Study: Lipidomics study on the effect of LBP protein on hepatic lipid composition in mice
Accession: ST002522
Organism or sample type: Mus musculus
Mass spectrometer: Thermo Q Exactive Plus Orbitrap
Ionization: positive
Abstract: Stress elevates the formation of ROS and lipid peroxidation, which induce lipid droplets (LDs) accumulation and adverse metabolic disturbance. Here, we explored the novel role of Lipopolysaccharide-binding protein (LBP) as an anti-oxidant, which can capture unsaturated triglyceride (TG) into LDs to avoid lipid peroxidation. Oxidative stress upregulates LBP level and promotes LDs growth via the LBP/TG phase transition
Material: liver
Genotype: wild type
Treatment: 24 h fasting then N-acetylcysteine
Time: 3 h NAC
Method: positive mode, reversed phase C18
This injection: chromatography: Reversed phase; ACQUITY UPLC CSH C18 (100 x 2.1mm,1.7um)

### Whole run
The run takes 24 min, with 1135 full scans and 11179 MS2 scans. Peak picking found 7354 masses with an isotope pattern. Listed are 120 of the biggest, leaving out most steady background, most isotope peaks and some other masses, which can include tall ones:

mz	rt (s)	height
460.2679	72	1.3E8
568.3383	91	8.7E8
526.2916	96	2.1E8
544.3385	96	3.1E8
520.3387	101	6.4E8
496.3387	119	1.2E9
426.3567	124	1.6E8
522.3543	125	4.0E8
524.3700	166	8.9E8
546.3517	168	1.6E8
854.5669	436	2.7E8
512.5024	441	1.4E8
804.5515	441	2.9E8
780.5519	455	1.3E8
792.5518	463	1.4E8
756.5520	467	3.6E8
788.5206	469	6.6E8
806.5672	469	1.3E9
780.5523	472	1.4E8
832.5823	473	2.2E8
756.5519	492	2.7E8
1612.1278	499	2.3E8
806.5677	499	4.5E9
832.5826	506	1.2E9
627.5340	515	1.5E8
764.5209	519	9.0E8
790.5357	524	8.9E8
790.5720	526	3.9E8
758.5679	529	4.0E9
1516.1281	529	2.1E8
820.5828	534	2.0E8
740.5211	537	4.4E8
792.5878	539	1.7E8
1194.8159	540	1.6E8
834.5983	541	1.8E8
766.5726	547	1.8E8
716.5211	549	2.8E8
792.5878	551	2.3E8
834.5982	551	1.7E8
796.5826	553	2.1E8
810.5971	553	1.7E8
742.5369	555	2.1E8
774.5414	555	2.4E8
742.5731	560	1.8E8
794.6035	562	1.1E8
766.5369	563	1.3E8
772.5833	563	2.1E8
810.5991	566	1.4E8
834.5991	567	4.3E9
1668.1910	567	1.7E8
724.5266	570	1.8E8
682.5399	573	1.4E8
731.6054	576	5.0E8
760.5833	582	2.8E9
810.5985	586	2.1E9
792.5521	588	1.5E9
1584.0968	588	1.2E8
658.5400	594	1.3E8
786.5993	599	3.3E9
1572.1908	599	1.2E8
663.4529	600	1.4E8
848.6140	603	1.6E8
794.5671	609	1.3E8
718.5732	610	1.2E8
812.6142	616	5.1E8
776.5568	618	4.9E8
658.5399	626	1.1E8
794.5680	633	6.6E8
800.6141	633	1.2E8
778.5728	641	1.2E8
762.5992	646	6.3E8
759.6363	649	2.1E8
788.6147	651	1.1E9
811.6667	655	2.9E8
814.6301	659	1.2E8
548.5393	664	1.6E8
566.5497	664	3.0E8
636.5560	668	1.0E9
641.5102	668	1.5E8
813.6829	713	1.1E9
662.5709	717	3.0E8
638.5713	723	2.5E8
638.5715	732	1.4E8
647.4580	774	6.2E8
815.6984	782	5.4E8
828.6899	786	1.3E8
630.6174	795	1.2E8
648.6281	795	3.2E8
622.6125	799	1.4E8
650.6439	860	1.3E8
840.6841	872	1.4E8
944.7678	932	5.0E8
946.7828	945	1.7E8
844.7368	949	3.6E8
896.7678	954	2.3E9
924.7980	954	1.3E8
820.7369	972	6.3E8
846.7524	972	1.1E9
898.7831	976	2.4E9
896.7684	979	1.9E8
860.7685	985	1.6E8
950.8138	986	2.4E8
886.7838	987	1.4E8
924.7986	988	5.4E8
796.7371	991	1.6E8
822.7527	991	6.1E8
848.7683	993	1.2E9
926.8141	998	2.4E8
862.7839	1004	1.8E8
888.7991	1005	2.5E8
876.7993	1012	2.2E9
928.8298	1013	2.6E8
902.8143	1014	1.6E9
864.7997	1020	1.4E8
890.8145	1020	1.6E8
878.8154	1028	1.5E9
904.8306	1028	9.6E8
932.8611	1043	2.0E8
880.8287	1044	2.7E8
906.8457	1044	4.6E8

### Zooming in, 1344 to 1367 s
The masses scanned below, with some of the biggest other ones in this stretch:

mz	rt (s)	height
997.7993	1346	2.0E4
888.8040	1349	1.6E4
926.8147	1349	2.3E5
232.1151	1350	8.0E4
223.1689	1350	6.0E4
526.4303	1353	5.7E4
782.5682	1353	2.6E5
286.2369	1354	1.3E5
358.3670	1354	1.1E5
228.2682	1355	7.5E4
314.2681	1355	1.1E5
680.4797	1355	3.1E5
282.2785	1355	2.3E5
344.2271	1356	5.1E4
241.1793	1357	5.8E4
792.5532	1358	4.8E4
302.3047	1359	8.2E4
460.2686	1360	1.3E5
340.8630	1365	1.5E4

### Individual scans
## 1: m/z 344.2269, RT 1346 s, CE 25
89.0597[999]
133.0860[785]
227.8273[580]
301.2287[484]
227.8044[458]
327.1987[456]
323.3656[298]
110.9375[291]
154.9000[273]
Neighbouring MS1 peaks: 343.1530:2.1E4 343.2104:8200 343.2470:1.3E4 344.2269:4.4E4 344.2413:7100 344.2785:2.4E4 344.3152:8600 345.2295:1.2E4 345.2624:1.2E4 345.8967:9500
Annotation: [M+NH4]+ of C14H30O8; best candidate, uncertain: heptaethylene glycol, OCCOCCOCCOCCOCCOCCOCCO. Much of the strong signal is not assigned to this ion.

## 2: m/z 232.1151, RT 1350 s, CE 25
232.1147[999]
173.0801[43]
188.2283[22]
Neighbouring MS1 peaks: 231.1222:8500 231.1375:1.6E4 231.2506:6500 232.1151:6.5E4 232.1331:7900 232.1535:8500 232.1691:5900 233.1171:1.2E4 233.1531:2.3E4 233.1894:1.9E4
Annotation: Tentative composition C8H19NNaO5+. Another ion of the same compound would help confirm this.

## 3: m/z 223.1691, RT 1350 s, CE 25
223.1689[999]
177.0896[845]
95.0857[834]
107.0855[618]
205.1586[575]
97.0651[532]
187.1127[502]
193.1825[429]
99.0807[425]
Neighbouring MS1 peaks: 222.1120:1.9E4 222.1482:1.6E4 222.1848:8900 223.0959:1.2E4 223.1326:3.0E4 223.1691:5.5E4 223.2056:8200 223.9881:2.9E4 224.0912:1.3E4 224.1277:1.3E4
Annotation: Tentative composition C14H23O2+. Confidence 0.77. The spectrum may be mixed.
Assigned peaks: 223.1689 = C14H23O2+ (precursor); 205.1586 = C14H21O+ (loss of H2O); 107.0855 = C8H11+; 99.0807 = C6H11O+; 97.0651 = C6H9O+; 95.0857 = C7H11+
Possible structures for C14H22O2 [M+H]+ (probability): 1-[2-(1-hydroxycyclohexyl)ethynyl]cyclohexan-1-ol, OC1(C#CC2(O)CCCCC2)CCCCC1: 0.16; 3-oxatricyclo[7.6.0.02,4]pentadecan-8-one, O=C1CCCC2OC2C2CCCCCCC12: 0.04; not listed: 0.80

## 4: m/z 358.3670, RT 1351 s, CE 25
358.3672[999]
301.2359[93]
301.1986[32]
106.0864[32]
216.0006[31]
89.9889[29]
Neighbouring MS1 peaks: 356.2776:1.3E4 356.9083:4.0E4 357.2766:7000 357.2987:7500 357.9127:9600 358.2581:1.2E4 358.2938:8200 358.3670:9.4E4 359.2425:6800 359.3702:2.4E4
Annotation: Tentative composition C22H48NO2+.

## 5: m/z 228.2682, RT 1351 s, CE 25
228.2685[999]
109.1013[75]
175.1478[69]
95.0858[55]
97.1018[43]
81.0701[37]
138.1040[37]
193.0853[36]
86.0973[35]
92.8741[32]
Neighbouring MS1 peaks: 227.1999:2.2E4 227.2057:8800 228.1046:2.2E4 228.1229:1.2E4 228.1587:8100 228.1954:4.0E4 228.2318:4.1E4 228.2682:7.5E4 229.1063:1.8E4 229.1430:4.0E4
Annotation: Composition C15H34N+; not identified further. The spectrum may be mixed.

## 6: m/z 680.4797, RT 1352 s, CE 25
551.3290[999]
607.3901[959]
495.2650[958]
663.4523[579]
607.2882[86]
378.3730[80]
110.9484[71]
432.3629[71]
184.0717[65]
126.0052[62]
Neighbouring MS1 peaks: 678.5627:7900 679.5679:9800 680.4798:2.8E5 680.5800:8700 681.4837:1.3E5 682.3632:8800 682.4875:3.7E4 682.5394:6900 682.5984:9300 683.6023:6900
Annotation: [M+NH4]+ of C42H63O4P; probably Tris(2,4-di-tert-butylphenyl)phosphate, CC(C)(C)c1ccc(OP(=O)(Oc2ccc(C(C)(C)C)cc2C(C)(C)C)Oc2ccc(C(C)(C)C)cc2C(C)(C)C)c(C(C)(C)C)c1 or a near isomer. Confidence 0.75. Class: Organic phosphoric acids and derivatives.
Assigned peaks: 663.4523 = C42H64O4P+ (loss of NH3); 607.3901 = C38H56O4P+ (loss of C4H11N); 551.3290 = C34H48O4P+; 495.2650 = C30H40O4P+; 378.3730 = C25H48NO+
Possible structures for C42H63O4P [M+NH4]+ (probability): Tris(2,4-di-tert-butylphenyl)phosphate, CC(C)(C)c1ccc(OP(=O)(Oc2ccc(C(C)(C)C)cc2C(C)(C)C)Oc2ccc(C(C)(C)C)cc2C(C)(C)C)c(C(C)(C)C)c1: 0.36; tris(3,5-ditert-butylphenyl) phosphate, CC(C)(C)c1cc(OP(=O)(Oc2cc(C(C)(C)C)cc(C(C)(C)C)c2)Oc2cc(C(C)(C)C)cc(C(C)(C)C)c2)cc(C(C)(C)C)c1: 0.04; not listed: 0.60

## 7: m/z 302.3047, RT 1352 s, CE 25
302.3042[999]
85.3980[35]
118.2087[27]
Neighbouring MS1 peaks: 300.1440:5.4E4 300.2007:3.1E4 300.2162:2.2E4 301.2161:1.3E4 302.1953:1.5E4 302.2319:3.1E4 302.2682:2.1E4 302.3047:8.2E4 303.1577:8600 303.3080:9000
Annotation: Tentative composition C18H40NO2+. A better scan would help confirm this.

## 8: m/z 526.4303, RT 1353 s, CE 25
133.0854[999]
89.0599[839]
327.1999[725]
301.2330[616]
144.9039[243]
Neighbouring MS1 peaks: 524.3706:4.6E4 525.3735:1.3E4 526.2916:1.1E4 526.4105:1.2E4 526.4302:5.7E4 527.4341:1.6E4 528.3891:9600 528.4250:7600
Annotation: Likely formula C27H56O8 ([M+NH4]+, ion C27H60NO8+). Confidence 0.92. Class: Organooxygen compounds. A better scan would help confirm this.
Possible structures for C27H56O8 [M+NH4]+ (probability): CCCCCCCCCCCCCOCCOCCOCCOCCOCCOCCOCCO: 0.17; CCCCCCCCCCCC(C)OCCOCCOCCOCCOCCOCCOCCO (in silico): 0.09; not listed: 0.74

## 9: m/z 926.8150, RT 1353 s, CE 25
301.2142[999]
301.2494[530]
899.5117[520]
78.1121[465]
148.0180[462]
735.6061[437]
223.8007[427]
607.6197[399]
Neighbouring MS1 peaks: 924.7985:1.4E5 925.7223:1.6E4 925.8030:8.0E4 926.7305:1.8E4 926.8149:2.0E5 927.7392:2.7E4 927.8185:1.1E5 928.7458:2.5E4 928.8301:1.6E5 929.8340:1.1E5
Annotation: Tentative composition C59H108NO6+.

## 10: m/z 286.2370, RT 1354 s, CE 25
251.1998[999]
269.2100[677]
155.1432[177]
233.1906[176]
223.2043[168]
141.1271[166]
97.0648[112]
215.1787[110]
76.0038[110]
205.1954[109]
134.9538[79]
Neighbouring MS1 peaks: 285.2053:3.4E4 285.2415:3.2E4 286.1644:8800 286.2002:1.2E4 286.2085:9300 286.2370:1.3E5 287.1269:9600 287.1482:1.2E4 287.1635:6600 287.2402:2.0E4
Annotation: Likely formula C16H28O3 ([M+NH4]+, ion C16H32NO3+).

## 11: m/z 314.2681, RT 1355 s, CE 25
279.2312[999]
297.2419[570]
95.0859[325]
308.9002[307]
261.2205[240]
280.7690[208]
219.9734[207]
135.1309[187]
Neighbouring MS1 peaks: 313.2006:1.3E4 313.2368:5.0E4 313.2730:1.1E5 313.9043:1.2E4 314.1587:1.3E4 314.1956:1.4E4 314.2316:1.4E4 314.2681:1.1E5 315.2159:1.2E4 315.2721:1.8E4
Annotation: Likely formula C18H32O3 ([M+NH4]+, ion C18H36NO3+). Confidence 0.73.
Assigned peaks: 297.2419 = C18H33O3+ (loss of NH3); 279.2312 = C18H31O2+ (loss of H2O + NH3); 95.0859 = C7H11+

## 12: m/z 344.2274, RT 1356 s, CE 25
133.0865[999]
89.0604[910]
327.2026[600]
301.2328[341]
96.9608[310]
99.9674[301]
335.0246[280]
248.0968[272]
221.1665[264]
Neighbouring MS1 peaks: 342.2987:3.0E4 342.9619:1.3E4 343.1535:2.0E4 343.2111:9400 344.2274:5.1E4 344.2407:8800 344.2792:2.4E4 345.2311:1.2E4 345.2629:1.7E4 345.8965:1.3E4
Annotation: [M+NH4]+ of C14H30O8; best candidate, uncertain: heptaethylene glycol, OCCOCCOCCOCCOCCOCCOCCO. Confidence 0.62.
Assigned peaks: 327.2026 = C14H31O8+ (loss of NH3); 133.0865 = C6H13O3+; 89.0604 = C4H9O2+
Possible structures for C14H30O8 [M+NH4]+ (probability): heptaethylene glycol, OCCOCCOCCOCCOCCOCCOCCO: 0.62; not listed: 0.38

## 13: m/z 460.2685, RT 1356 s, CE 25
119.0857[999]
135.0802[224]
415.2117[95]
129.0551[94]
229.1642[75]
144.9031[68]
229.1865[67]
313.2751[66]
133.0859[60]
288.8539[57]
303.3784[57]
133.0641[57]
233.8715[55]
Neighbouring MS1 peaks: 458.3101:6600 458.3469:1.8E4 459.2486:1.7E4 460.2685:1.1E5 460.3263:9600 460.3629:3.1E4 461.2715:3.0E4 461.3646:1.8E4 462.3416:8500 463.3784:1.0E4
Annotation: Tentative composition C26H38NO6+. A better scan would help confirm this. Confidence 0.85.
Assigned peaks: 415.2117 = C24H31O6+ (loss of C2H7N); 135.0802 = C9H11O+; 133.0641 = C9H9O+; 129.0551 = C6H9O3+; 119.0857 = C9H11+

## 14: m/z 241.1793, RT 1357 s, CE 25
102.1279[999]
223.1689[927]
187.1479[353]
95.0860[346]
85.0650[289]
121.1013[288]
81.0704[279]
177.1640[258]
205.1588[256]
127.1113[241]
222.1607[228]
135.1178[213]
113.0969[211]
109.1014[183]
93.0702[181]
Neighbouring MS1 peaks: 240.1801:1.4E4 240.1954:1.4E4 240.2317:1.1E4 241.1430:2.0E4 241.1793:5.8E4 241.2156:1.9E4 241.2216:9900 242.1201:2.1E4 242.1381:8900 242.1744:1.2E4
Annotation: Composition C14H25O3+; not identified further. Confidence 0.99.
Assigned peaks: 223.1689 = C14H23O2+ (loss of H2O); 205.1588 = C14H21O+ (loss of 2 H2O); 187.1479 = C14H19+ (loss of 3 H2O); 177.1640 = C13H21+ (loss of CH2O2 + H2O); 135.1178 = C10H15+; 127.1113 = C8H15O+; 121.1013 = C9H13+; 113.0969 = C7H13O+; 109.1014 = C8H13+; 95.0860 = C7H11+; 93.0702 = C7H9+; 85.0650 = C5H9O+; 81.0704 = C6H9+

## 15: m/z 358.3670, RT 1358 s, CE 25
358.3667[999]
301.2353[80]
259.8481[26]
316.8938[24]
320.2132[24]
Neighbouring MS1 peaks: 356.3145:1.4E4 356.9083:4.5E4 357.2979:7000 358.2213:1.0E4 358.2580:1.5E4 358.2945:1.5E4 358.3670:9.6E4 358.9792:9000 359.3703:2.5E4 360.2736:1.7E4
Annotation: Tentative composition C22H48NO2+.

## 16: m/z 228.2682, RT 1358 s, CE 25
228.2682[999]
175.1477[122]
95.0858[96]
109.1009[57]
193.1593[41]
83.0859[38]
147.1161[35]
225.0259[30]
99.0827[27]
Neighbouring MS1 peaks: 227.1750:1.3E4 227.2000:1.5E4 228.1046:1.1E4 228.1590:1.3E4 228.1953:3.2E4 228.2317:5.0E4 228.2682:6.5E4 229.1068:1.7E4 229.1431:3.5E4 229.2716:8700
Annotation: Tentative composition C15H34N+. A better scan would help confirm this. The spectrum may be mixed.

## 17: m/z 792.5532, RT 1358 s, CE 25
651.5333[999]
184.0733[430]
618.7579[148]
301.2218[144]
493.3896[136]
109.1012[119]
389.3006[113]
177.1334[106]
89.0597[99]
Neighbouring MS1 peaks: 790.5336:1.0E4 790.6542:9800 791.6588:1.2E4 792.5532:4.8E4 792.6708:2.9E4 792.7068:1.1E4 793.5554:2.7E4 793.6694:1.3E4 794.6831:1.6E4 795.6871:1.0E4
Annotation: Composition C45H79NO8P+; not identified further.

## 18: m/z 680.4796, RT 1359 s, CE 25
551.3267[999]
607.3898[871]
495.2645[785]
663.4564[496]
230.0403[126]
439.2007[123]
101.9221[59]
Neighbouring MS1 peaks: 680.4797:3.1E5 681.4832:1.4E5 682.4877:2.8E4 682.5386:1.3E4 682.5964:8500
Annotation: Composition C42H67NO4P+; not identified further. Confidence 0.91.
Assigned peaks: 663.4564 = C42H64O4P+ (loss of NH3); 607.3898 = C38H56O4P+ (loss of C4H11N); 495.2645 = C30H40O4P+

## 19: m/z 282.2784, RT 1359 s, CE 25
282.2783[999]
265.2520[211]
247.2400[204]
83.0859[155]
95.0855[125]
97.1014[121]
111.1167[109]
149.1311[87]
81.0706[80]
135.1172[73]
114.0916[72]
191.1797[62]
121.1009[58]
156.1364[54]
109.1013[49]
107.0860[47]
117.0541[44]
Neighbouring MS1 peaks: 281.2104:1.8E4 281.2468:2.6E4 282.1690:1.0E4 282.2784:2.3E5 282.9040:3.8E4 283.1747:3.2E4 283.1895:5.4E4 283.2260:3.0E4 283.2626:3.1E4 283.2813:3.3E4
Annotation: Tentatively the lipid FA 18:1 amide (C18H35NO, [M+H]+). Confidence 0.56.
Assigned peaks: 282.2783 = C18H36NO+ (precursor); 265.2520 = C18H33O+ (loss of NH3); 135.1172 = C10H15+; 121.1009 = C9H13+; 114.0916 = C6H12NO+; 111.1167 = C8H15+; 109.1013 = C8H13+; 107.0860 = C8H11+; 97.1014 = C7H13+; 95.0855 = C7H11+; 83.0859 = C6H11+; 81.0706 = C6H9+

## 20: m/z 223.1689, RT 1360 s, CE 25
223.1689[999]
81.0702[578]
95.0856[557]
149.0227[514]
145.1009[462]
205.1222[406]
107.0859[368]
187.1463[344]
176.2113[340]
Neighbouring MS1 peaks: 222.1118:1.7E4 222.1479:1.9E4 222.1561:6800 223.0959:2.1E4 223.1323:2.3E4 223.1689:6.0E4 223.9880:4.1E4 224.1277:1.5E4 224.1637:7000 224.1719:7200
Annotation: Composition C14H23O2+; not identified further. Confidence 0.96.
Assigned peaks: 223.1689 = C14H23O2+ (precursor); 145.1009 = C11H13+; 107.0859 = C8H11+; 95.0856 = C7H11+; 81.0702 = C6H9+
Possible structures for C14H22O2 [M+H]+ (probability): 5,5,8-trimethyl-10-oxatricyclo[6.2.2.01,6]dodecan-9-one, CC12CCC3(CCCC(C)(C)C3C1)OC2=O: 0.10; CC1CCC2C(=O)CC(O)C3C(C12)C3(C)C: 0.06; not listed: 0.84

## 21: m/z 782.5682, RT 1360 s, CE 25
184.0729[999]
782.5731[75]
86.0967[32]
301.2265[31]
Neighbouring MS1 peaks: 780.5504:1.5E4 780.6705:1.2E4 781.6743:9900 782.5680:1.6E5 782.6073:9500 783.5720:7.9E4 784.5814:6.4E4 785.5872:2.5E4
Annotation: Likely formula C44H80NO8P ([M+H]+, ion C44H81NO8P+). Confidence 0.94.
Assigned peaks: 782.5731 = C44H81NO8P+ (precursor); 184.0729 = C5H15NO4P+

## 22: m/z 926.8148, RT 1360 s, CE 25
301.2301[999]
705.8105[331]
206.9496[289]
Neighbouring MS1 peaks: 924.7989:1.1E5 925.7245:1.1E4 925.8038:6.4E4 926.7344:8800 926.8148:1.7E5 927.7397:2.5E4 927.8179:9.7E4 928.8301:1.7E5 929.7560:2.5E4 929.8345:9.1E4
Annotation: Tentative composition C59H108NO6+.

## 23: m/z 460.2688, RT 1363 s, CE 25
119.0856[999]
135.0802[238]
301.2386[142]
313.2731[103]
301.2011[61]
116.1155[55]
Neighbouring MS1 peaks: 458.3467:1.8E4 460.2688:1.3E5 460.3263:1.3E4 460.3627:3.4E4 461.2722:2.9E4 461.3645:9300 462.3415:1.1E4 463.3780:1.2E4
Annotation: Tentative composition C26H38NO6+. A better scan would help confirm this. Confidence 0.85.
Assigned peaks: 301.2386 = C17H33O4+; 301.2011 = C16H29O5+; 135.0802 = C9H11O+; 119.0856 = C9H11+

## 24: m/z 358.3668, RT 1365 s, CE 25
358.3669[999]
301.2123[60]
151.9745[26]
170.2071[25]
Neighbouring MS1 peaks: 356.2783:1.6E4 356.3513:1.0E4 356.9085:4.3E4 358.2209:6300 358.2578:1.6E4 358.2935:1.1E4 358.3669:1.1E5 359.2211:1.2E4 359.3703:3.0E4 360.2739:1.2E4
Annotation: Tentative composition C22H48NO2+.

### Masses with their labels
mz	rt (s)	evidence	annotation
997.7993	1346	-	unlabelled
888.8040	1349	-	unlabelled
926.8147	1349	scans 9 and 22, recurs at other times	tentatively C59H108NO6+ (perhaps background, or a peak's tail)
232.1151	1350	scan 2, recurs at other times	tentatively C8H19NNaO5+ (perhaps background, or a peak's tail)
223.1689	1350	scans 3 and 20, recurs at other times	tentatively C14H23O2+ (the spectrum may be mixed) (perhaps background, or a peak's tail)
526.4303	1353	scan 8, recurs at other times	probably C27H56O8 [M+NH4]+ (perhaps background, or a peak's tail)
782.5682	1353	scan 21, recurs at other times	probably C44H80NO8P [M+H]+ (perhaps background, or a peak's tail)
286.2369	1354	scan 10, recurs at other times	probably C16H28O3 [M+NH4]+ (perhaps background, or a peak's tail)
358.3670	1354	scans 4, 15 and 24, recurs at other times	tentatively C22H48NO2+ (perhaps background, or a peak's tail)
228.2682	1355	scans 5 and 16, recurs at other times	probably C15H34N+ (the spectrum may be mixed) (perhaps background, or a peak's tail)
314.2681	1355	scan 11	probably C18H32O3 [M+NH4]+
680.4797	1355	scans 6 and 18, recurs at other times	likely Tris(2,4-di-tert-butylphenyl)phosphate or an isomer, C42H63O4P [M+NH4]+, usually a lab contaminant (perhaps background, or a peak's tail)
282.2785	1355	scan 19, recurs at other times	tentatively FA 18:1 amide, C18H35NO [M+H]+, usually a lab contaminant (perhaps background, or a peak's tail)
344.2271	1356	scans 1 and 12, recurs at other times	tentatively heptaethylene glycol, C14H30O8 [M+NH4]+ (the spectrum may be mixed), usually a lab contaminant (perhaps background, or a peak's tail)
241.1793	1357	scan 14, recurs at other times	C14H25O3+ (perhaps background, or a peak's tail)
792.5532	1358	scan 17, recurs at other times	probably C45H79NO8P+ (perhaps background, or a peak's tail)
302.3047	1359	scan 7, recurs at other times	tentatively C18H40NO2+ (perhaps background, or a peak's tail)
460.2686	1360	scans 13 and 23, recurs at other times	tentatively C26H38NO6+ (perhaps background, or a peak's tail)
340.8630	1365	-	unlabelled